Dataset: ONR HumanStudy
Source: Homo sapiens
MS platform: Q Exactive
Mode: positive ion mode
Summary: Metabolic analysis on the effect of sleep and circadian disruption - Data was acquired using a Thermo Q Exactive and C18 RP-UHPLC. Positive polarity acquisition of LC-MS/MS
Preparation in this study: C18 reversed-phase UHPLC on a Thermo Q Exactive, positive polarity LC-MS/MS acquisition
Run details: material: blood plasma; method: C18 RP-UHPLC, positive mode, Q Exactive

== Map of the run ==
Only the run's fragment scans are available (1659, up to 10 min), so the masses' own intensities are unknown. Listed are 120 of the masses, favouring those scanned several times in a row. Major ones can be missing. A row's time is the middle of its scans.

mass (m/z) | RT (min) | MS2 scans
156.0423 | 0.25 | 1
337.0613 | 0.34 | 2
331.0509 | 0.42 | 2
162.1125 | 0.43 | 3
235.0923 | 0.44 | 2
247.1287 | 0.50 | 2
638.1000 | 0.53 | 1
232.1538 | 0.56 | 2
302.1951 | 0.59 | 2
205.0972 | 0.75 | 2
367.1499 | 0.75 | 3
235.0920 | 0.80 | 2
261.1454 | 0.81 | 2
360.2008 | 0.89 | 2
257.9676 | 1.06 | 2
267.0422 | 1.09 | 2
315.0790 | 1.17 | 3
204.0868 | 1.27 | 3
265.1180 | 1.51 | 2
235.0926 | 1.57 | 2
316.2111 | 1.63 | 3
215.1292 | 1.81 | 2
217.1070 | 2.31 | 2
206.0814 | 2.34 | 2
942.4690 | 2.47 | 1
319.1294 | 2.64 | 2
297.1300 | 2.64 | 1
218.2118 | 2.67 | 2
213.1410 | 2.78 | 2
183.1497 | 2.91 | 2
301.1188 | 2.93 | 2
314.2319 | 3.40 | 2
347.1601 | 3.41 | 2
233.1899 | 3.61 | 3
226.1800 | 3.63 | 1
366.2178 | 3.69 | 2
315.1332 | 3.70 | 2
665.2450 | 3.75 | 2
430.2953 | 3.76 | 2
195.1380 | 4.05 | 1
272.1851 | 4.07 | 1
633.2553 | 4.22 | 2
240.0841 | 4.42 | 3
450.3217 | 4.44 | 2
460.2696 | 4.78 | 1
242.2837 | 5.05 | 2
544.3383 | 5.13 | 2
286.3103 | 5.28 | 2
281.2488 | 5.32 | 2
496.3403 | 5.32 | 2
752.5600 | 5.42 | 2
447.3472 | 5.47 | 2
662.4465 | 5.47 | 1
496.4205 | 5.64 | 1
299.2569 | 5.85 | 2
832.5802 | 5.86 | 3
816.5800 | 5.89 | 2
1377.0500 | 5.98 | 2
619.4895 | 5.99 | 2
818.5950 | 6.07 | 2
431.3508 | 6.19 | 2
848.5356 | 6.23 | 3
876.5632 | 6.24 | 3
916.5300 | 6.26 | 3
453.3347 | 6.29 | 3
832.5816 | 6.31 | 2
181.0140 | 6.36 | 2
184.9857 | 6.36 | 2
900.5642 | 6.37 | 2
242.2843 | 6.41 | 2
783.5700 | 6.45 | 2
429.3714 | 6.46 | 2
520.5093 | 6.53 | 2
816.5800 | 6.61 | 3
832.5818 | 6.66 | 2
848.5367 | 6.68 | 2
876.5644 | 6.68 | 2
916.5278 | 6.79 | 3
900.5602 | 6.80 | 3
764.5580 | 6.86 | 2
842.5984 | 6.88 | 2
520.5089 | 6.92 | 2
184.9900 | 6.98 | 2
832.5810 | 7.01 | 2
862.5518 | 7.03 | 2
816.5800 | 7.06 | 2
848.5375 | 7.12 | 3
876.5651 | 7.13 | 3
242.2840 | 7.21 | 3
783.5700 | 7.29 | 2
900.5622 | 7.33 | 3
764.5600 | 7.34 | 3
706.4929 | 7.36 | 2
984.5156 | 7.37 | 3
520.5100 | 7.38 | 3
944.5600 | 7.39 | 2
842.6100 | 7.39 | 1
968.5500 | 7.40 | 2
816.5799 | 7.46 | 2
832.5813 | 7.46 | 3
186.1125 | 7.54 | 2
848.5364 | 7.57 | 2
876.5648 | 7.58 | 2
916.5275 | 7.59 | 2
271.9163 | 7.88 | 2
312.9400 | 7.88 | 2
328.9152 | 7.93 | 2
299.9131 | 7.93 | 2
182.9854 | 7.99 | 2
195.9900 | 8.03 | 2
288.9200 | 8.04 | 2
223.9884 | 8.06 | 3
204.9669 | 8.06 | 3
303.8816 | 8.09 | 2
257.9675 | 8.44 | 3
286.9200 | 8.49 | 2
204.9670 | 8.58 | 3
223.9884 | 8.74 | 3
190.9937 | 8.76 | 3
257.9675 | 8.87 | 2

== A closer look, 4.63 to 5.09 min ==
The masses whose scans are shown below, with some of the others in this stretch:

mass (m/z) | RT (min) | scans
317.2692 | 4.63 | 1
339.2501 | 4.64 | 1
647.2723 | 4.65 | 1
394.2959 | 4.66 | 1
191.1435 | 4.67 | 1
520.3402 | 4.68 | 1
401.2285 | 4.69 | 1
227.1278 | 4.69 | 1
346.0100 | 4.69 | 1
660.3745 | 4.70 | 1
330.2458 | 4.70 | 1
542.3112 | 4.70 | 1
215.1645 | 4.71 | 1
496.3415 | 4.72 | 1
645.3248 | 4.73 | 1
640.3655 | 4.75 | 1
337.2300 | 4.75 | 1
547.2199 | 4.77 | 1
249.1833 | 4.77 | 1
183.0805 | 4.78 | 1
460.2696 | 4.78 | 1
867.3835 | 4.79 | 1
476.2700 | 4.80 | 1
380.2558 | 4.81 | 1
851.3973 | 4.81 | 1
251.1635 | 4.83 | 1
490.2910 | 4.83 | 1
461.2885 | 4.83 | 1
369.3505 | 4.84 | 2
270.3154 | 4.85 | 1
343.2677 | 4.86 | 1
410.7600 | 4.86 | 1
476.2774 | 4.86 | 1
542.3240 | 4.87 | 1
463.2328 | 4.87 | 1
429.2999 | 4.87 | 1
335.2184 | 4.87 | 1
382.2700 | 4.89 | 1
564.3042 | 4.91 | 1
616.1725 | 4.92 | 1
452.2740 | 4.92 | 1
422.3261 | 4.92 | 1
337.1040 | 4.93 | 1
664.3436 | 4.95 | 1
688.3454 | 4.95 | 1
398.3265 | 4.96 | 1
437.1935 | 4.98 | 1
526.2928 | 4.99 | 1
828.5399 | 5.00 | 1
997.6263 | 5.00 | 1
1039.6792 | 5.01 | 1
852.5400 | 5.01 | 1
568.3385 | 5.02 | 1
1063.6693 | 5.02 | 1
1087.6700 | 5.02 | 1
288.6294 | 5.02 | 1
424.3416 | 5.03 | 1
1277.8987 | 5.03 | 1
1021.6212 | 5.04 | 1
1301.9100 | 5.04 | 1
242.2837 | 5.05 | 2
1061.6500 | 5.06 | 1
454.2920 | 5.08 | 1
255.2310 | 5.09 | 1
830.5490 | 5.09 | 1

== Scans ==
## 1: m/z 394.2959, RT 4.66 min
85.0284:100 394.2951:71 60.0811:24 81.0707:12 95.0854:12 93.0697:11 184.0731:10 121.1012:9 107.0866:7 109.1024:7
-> Ion formula C23H40NO4+; adduct and structure open. Confidence 1.00. Class: Fatty Acyls.
Peak formulas, by exact mass: 60.0811 = C3H10N+; 81.0707 = C6H9+; 85.0284 = C4H5O2+; 93.0697 = C7H9+; 95.0854 = C7H11+; 121.1012 = C9H13+; 394.2951 = C23H40NO4+ precursor

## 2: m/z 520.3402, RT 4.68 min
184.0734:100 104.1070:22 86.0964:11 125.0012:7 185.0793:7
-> Level 3: LPC 18:2 | C26H50NO7P | [M+H]+. The chain is known only by its carbons and double bonds.
Peak formulas, by exact mass: 86.0964 = C5H12N+; 104.1070 = C5H14NO+; 184.0734 = C5H15NO4P+

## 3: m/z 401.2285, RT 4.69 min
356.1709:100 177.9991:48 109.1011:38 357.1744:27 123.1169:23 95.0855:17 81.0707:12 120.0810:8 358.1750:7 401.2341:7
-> Mass differences fit C2H7N to 356.1709. Small ions: 123.1169 C9H15+, 120.0810 C8H10N+, 109.1011 C8H13+, 95.0855 C7H11+, 81.0707 C6H9+. No formula scored well. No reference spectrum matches.

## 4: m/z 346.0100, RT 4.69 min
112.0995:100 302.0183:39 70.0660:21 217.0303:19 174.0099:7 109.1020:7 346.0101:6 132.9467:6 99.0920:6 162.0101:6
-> Small ions: 109.1020 C8H13+, 99.0920 C5H11N2+, 70.0660 C4H8N+. Possible markers: 70.0660 (proline immonium). No formula scored well. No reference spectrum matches.

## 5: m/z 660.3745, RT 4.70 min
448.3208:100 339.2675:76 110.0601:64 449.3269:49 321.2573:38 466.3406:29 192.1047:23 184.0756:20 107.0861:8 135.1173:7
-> Small ions: 135.1173 C10H15+, 107.0861 C8H11+. No formula scored well. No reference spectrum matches.

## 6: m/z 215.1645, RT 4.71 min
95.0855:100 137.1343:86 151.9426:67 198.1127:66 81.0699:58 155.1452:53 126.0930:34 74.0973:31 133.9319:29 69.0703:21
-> Likely formula C12H22O3 ([M+H]+, ion C12H23O3+). Some main peaks are unassigned, so the spectrum may be mixed.

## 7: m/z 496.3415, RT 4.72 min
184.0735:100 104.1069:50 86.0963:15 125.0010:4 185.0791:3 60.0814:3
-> [M+H]+ of LPC 16:0, C24H50NO7P (rule-based lipid annotation). Branching and the place of the chain on the backbone are not determined.
Peak formulas, by exact mass: 86.0963 = C5H12N+; 104.1069 = C5H14NO+; 184.0735 = C5H15NO4P+

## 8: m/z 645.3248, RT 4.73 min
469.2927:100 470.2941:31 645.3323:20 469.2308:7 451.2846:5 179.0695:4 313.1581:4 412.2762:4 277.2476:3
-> Likely formula C33H50O11 ([M+Na]+, ion C33H50NaO11+). Confidence 0.91. Class: Steroids and steroid derivatives.
Peak formulas, by exact mass: 179.0695 = C10H11O3+; 469.2927 = C27H42NaO5+ (loss of C6H8O6)

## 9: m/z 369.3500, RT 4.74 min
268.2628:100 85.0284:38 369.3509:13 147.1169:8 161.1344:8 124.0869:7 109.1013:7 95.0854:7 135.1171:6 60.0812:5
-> Ion formula C22H45N2O2+; adduct and structure open. Confidence 0.96.
Peak formulas, by exact mass: 60.0812 = C3H10N+; 85.0284 = C4H5O2+; 95.0854 = C7H11+; 109.1013 = C8H13+; 135.1171 = C10H15+; 147.1169 = C11H15+; 268.2628 = C17H34NO+ (loss of C5H11NO); 369.3509 = C22H45N2O2+ precursor

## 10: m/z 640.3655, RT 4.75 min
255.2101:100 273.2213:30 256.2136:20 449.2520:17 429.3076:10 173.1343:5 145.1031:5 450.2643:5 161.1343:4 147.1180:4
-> Appears at about the same time as scan 8, and the two masses fit one molecule, C33H50O11, as [M+Na]+ there and [M+NH4]+ here. The ion is then C33H54NO11+.
Peak formulas, by exact mass: 255.2101 = C19H27+; 273.2213 = C19H29O+; 449.2520 = C25H37O7+ (loss of C8H17NO4)

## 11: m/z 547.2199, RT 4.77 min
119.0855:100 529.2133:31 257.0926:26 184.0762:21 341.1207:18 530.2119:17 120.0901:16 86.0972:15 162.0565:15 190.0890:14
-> Small ions: 119.0855 C9H11+, 86.0972 C5H12N+. No formula scored well. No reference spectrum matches.

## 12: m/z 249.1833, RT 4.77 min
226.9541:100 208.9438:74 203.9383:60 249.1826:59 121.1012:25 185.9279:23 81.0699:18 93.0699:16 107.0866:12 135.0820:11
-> Best ion formula, uncertain: C14H26NaO2+. Another ion of the same compound would help confirm this. Some main peaks are unassigned, so the spectrum may be mixed.

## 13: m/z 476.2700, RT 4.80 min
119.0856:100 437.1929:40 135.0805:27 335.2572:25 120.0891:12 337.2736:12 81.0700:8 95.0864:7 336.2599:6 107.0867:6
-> Small ions: 119.0856 C9H11+, 95.0864 C7H11+, 81.0700 C6H9+. No formula scored well. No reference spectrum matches.

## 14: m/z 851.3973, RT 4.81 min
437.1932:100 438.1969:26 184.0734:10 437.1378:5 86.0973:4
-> Best ion formula, uncertain: C48H60NaO12+. Confidence 0.73.

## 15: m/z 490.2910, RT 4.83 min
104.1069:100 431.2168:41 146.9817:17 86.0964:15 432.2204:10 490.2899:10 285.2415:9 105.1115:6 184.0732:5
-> [M+Na]+ of LPC 14:0, C22H46NO7P; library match, given at the level the spectrum supports. Branching and the place of the chain on the backbone are not determined.
Peak formulas, by exact mass: 86.0964 = C5H12N+; 104.1069 = C5H14NO+; 146.9817 = C2H5NaO4P+; 285.2415 = C17H33O3+; 431.2168 = C19H37NaO7P+ (loss of C3H9N); 490.2899 = C22H46NNaO7P+ precursor

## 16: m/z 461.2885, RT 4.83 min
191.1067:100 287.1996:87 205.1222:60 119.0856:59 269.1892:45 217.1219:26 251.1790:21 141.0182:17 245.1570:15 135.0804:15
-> Best ion formula, uncertain: C27H41O6+. A better scan would help confirm this. Confidence 0.71.
Peak formulas, by exact mass: 119.0856 = C9H11+; 135.0804 = C9H11O+; 141.0182 = C6H5O4+; 191.1067 = C12H15O2+; 205.1222 = C13H17O2+; 217.1219 = C14H17O2+; 251.1790 = C19H23+; 269.1892 = C19H25O+ (loss of C8H16O5); 287.1996 = C19H27O2+ (loss of C8H14O4)

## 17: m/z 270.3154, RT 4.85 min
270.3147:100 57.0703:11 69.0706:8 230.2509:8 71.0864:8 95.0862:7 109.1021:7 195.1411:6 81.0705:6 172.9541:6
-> Ion formula C18H40N+; adduct and structure open.

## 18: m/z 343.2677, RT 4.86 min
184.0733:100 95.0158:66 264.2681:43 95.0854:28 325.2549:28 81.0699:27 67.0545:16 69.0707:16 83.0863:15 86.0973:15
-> Small ions: 95.0854 C7H11+, 86.0973 C5H12N+, 83.0863 C6H11+, 81.0699 C6H9+, 69.0707 C5H9+, 67.0545 C5H7+. No formula scored well. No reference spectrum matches.

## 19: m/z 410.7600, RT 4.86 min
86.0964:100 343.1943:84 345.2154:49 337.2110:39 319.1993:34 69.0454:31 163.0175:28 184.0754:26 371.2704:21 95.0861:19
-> Small ions: 95.0861 C7H11+, 86.0964 C5H12N+, 69.0454 C3H5N2+. No formula scored well. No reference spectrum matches.

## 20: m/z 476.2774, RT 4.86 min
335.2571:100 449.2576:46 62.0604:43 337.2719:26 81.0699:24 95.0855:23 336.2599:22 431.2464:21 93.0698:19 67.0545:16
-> Level 3: LPE 18:3 | C23H42NO7P | [M+H]+.
Peak formulas, by exact mass: 62.0604 = C2H8NO+; 67.0545 = C5H7+; 81.0699 = C6H9+; 93.0698 = C7H9+; 95.0855 = C7H11+; 335.2571 = C21H35O3+ (loss of C2H8NO4P); 337.2719 = C21H37O3+ (loss of C2H6NO4P)

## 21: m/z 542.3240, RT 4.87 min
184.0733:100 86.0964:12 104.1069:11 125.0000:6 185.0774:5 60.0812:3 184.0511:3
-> Likely the lipid LPC 20:5 (C28H48NO7P, [M+H]+). Confidence 0.82.
Peak formulas, by exact mass: 86.0964 = C5H12N+; 104.1069 = C5H14NO+; 125.0000 = C2H6O4P+; 184.0733 = C5H15NO4P+

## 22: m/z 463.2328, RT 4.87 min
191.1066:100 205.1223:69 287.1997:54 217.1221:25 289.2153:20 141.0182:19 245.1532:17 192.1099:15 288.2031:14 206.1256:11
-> Ion formula C25H35O8+; adduct and structure open. Confidence 0.98.
Peak formulas, by exact mass: 141.0182 = C6H5O4+; 191.1066 = C12H15O2+; 205.1223 = C13H17O2+; 217.1221 = C14H17O2+; 245.1532 = C16H21O2+; 287.1997 = C19H27O2+ (loss of C6H8O6); 289.2153 = C19H29O2+ (loss of C6H6O6)

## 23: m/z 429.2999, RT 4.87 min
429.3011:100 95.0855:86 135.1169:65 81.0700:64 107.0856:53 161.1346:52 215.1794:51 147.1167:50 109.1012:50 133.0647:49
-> Ion formula C27H41O4+; adduct and structure open. Confidence 0.98. Class: Steroids and steroid derivatives.
Peak formulas, by exact mass: 81.0700 = C6H9+; 95.0855 = C7H11+; 107.0856 = C8H11+; 109.1012 = C8H13+; 133.0647 = C9H9O+; 135.1169 = C10H15+; 147.1167 = C11H15+; 215.1794 = C16H23+; 429.3011 = C27H41O4+ precursor

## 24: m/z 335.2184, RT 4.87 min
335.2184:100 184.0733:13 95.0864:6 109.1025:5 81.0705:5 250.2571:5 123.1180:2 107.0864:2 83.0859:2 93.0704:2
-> Small ions: 107.0864 C8H11+, 95.0864 C7H11+, 93.0704 C7H9+, 83.0859 C6H11+, 81.0705 C6H9+. No formula scored well. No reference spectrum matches.

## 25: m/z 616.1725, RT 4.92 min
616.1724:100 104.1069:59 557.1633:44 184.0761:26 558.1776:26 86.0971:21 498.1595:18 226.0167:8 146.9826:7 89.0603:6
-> Small ions: 104.1069 C5H14NO+, 89.0603 C4H9O2+, 86.0971 C5H12N+. Possible markers: 104.1069 (choline). No formula scored well. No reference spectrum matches.

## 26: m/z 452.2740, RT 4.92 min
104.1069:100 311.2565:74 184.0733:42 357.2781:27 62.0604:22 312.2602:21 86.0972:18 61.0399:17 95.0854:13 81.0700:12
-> Ion formula C21H43NO7P+; adduct and structure open. Confidence 1.00. Class: Glycerophospholipids.
Peak formulas, by exact mass: 62.0604 = C2H8NO+; 81.0700 = C6H9+; 86.0972 = C5H12N+; 95.0854 = C7H11+; 104.1069 = C5H14NO+; 184.0733 = C5H15NO4P+; 311.2565 = C19H35O3+ (loss of C2H8NO4P)

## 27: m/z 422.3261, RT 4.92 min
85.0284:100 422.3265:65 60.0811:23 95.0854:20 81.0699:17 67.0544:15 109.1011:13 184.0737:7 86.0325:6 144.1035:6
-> Ion formula C25H44NO4+; adduct and structure open. Confidence 1.00. Class: Fatty Acyls.
Peak formulas, by exact mass: 60.0811 = C3H10N+; 67.0544 = C5H7+; 81.0699 = C6H9+; 85.0284 = C4H5O2+; 95.0854 = C7H11+; 109.1011 = C8H13+; 422.3265 = C25H44NO4+ precursor

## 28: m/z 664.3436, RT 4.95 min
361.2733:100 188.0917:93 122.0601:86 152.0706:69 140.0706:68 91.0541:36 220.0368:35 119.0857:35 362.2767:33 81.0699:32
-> Likely formula C31H54NO12P ([M+H]+, ion C31H55NO12P+). Confidence 0.93.
Peak formulas, by exact mass: 81.0699 = C6H9+; 91.0541 = C7H7+; 119.0857 = C9H11+; 122.0601 = C7H8NO+; 140.0706 = C7H10NO2+; 152.0706 = C8H10NO2+; 188.0917 = C8H14NO4+; 220.0368 = C7H11NO5P+; 361.2733 = C23H37O3+
Possible structures for C31H54NO12P [M+H]+ (probability): CCCCCC=CCC=CCC=CCC=CCCCC(=O)OC(CO)COP(=O)(O)OCCNCC1(O)OCC(O)C(O)C1O (in silico) (0.14); CCCCCC=CCC=CCC=CCC=CCCCC(=O)OCC(O)COP(=O)(O)OCCNCC1(O)OCC(O)C(O)C1O (in silico) (0.08); something else (0.78)

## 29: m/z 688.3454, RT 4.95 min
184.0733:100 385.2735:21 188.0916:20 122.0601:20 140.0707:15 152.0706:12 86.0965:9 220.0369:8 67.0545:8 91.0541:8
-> Likely formula C33H54NO12P ([M+H]+, ion C33H55NO12P+). A better scan would help confirm this. Confidence 0.79.
Peak formulas, by exact mass: 67.0545 = C5H7+; 86.0965 = C5H12N+; 91.0541 = C7H7+; 122.0601 = C7H8NO+; 140.0707 = C7H10NO2+; 152.0706 = C8H10NO2+; 184.0733 = C5H15NO4P+; 188.0916 = C8H14NO4+; 220.0369 = C7H11NO5P+
Possible structures for C33H54NO12P [M+H]+ (probability): CCC=CCC=CCC=CCC=CCC=CCC=CCCC(=O)OCC(O)COP(=O)(O)OCCNCC1(O)OCC(O)C(O)C1O (0.26); CCC=CCC=CCC=CCC=CCC=CCC=CCCC(=O)OC(CO)COP(=O)(O)OCCNCC1(O)OCC(O)C(O)C1O (0.21); something else (0.53)

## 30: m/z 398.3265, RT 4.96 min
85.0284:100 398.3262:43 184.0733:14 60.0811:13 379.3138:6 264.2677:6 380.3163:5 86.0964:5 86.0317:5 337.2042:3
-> Fragments are those of a acylcarnitine. Mass fits CAR 16:1, C23H43NO4, as [M+H]+. The chain is known only by its carbons and double bonds.
Peak formulas, by exact mass: 60.0811 = C3H10N+; 85.0284 = C4H5O2+; 86.0964 = C5H12N+; 264.2677 = C18H34N+ (loss of C5H10O4); 380.3163 = C23H42NO3+ (loss of H2O); 398.3262 = C23H44NO4+ precursor

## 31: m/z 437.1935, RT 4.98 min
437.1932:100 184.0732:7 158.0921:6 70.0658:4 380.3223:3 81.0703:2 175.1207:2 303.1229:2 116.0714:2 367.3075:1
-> Small ions: 158.0921 C6H12N3O2+, 116.0714 C5H10NO2+, 81.0703 C6H9+, 70.0658 C4H8N+. Possible markers: 70.0658 (proline immonium). Ranked ion formulas (unconfirmed): C22H25N6O4+, score 0.09. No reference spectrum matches.

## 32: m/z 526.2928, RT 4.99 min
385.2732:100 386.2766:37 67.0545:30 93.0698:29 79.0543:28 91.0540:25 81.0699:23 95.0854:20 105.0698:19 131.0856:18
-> Ion formula C27H45NO7P+; adduct and structure open. Confidence 1.00. Class: Glycerophospholipids.
Peak formulas, by exact mass: 67.0545 = C5H7+; 79.0543 = C6H7+; 81.0699 = C6H9+; 91.0540 = C7H7+; 93.0698 = C7H9+; 95.0854 = C7H11+; 105.0698 = C8H9+; 131.0856 = C10H11+; 385.2732 = C25H37O3+ (loss of C2H8NO4P)

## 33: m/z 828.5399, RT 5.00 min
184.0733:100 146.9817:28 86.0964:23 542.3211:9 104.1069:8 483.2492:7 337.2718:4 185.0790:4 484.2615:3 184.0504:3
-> Likely the lipid PC 36:5;O3 (C44H78NO11P, [M+H]+). Confidence 0.76.
Peak formulas, by exact mass: 86.0964 = C5H12N+; 104.1069 = C5H14NO+; 184.0733 = C5H15NO4P+; 337.2718 = C21H37O3+; 483.2492 = C25H40O7P+

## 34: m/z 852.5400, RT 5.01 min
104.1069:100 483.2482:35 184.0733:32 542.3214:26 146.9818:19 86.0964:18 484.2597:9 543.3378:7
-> Best ion formula, uncertain: C44H80NNaO11P+. A better scan would help confirm this. Confidence 0.74.
Peak formulas, by exact mass: 86.0964 = C5H12N+; 104.1069 = C5H14NO+; 146.9818 = C2H5NaO4P+

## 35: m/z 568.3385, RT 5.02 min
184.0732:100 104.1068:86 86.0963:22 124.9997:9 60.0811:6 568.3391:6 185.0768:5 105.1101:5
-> Level 3: LPC 22:6 | C30H50NO7P | [M+H]+. The chain is known only by its carbons and double bonds.
Peak formulas, by exact mass: 60.0811 = C3H10N+; 86.0963 = C5H12N+; 104.1068 = C5H14NO+; 124.9997 = C2H6O4P+; 184.0732 = C5H15NO4P+; 568.3391 = C30H51NO7P+ precursor

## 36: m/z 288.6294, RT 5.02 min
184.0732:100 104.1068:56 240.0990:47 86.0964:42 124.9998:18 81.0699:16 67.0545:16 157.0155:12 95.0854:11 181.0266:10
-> Small ions: 86.0964 C5H12N+, 81.0699 C6H9+, 67.0545 C5H7+. No formula scored well. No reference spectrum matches.

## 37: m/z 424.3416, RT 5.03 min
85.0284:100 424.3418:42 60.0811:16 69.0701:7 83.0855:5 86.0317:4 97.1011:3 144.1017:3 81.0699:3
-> Ion formula C25H46NO4+; adduct and structure open. Confidence 1.00. Class: Fatty Acyls.
Peak formulas, by exact mass: 60.0811 = C3H10N+; 69.0701 = C5H9+; 83.0855 = C6H11+; 85.0284 = C4H5O2+; 424.3418 = C25H46NO4+ precursor

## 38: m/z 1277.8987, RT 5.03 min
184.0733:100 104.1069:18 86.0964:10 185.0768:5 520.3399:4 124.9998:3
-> Small ions: 104.1069 C5H14NO+, 86.0964 C5H12N+. Possible markers: 104.1069 (choline). No formula scored well. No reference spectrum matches.

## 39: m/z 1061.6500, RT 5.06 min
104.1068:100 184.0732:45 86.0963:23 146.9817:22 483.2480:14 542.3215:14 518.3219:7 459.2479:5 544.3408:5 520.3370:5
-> Best ion formula, uncertain: C52H100N2NaO14P2+. Confidence 0.58.
Peak formulas, by exact mass: 86.0963 = C5H12N+; 104.1068 = C5H14NO+; 146.9817 = C2H5NaO4P+

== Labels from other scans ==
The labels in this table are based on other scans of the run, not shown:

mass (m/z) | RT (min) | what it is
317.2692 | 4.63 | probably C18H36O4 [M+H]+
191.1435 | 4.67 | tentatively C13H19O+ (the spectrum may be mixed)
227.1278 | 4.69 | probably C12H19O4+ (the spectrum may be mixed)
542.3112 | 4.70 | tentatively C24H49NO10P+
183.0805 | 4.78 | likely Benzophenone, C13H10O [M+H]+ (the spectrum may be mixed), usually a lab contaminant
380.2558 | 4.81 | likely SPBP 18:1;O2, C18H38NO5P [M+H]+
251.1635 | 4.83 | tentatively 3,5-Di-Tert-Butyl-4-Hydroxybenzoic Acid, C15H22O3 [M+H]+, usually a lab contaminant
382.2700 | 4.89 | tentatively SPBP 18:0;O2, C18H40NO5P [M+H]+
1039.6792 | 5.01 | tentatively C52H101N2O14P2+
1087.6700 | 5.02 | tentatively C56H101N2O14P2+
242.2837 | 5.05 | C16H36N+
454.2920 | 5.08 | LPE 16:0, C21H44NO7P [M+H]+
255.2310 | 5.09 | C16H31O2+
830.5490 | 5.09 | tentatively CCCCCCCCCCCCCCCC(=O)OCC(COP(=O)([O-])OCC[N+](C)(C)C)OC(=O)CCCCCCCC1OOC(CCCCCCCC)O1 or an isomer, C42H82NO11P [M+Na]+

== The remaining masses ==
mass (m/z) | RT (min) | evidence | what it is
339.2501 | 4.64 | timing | probably [M+Na]+ of the molecule that gives 317.2692 (C18H36O4)
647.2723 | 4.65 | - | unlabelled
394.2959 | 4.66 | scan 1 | C23H40NO4+
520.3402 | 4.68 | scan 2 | LPC 18:2, C26H50NO7P [M+H]+
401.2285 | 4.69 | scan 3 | unlabelled
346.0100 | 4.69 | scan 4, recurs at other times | unlabelled (perhaps background, or a peak's tail)
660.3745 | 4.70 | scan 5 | unlabelled
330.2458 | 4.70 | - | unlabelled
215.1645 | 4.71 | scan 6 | probably C12H22O3 [M+H]+ (the spectrum may be mixed)
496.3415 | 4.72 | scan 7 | LPC 16:0, C24H50NO7P [M+H]+
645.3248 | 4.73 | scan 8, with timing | probably [M+Na]+ of the molecule that gives 640.3655 (C33H50O11)
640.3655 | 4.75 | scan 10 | probably C33H50O11 [M+NH4]+
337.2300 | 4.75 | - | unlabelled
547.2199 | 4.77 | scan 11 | unlabelled
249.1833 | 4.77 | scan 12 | tentatively C14H26NaO2+ (the spectrum may be mixed)
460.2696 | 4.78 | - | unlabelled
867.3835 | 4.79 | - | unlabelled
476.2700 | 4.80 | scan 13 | unlabelled
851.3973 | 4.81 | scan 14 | tentatively C48H60NaO12+
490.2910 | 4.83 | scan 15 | putatively LPC 14:0, C22H46NO7P [M+Na]+
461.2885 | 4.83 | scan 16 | tentatively C27H41O6+
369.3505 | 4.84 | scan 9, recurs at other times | C22H45N2O2+ (perhaps background, or a peak's tail)
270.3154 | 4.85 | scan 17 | probably C18H40N+
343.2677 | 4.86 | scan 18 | unlabelled
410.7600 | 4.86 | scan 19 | unlabelled
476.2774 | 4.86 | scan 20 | LPE 18:3, C23H42NO7P [M+H]+
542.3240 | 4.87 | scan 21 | likely LPC 20:5, C28H48NO7P [M+H]+
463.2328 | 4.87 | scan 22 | C25H35O8+
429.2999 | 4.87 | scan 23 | C27H41O4+
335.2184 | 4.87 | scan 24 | unlabelled
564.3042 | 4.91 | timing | probably [M+Na]+ of the molecule that gives 542.3240 (likely LPC 20:5)
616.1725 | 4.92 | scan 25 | unlabelled
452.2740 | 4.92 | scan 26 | C21H43NO7P+
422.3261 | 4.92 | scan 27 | C25H44NO4+
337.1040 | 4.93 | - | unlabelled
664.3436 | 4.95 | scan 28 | probably C31H54NO12P [M+H]+
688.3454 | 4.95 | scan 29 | probably C33H54NO12P [M+H]+
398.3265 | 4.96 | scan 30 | CAR 16:1, C23H43NO4 [M+H]+
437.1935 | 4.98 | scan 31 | unlabelled
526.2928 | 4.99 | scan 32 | C27H45NO7P+
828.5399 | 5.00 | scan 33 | likely PC 36:5;O3, C44H78NO11P [M+H]+
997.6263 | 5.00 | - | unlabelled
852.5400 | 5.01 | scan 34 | tentatively C44H80NNaO11P+
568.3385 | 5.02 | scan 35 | LPC 22:6, C30H50NO7P [M+H]+
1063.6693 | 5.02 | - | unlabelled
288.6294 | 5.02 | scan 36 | unlabelled
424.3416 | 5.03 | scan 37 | C25H46NO4+
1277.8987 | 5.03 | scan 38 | unlabelled
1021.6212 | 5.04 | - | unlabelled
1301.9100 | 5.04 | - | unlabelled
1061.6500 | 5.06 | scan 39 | tentatively C52H100N2NaO14P2+

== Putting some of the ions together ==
- At 4.63 min, 2 masses probably come from one molecule, C18H36O4: 317.2692 [M+H]+ and 339.2501 [M+Na]+.
- At 4.75 min, 2 masses probably come from one molecule, C33H50O11: 640.3655 [M+NH4]+ and 645.3248 [M+Na]+.
- At 4.87 min, 2 masses probably come from one molecule, likely LPC 20:5 (C28H48NO7P): 542.3240 [M+H]+ and 564.3042 [M+Na]+.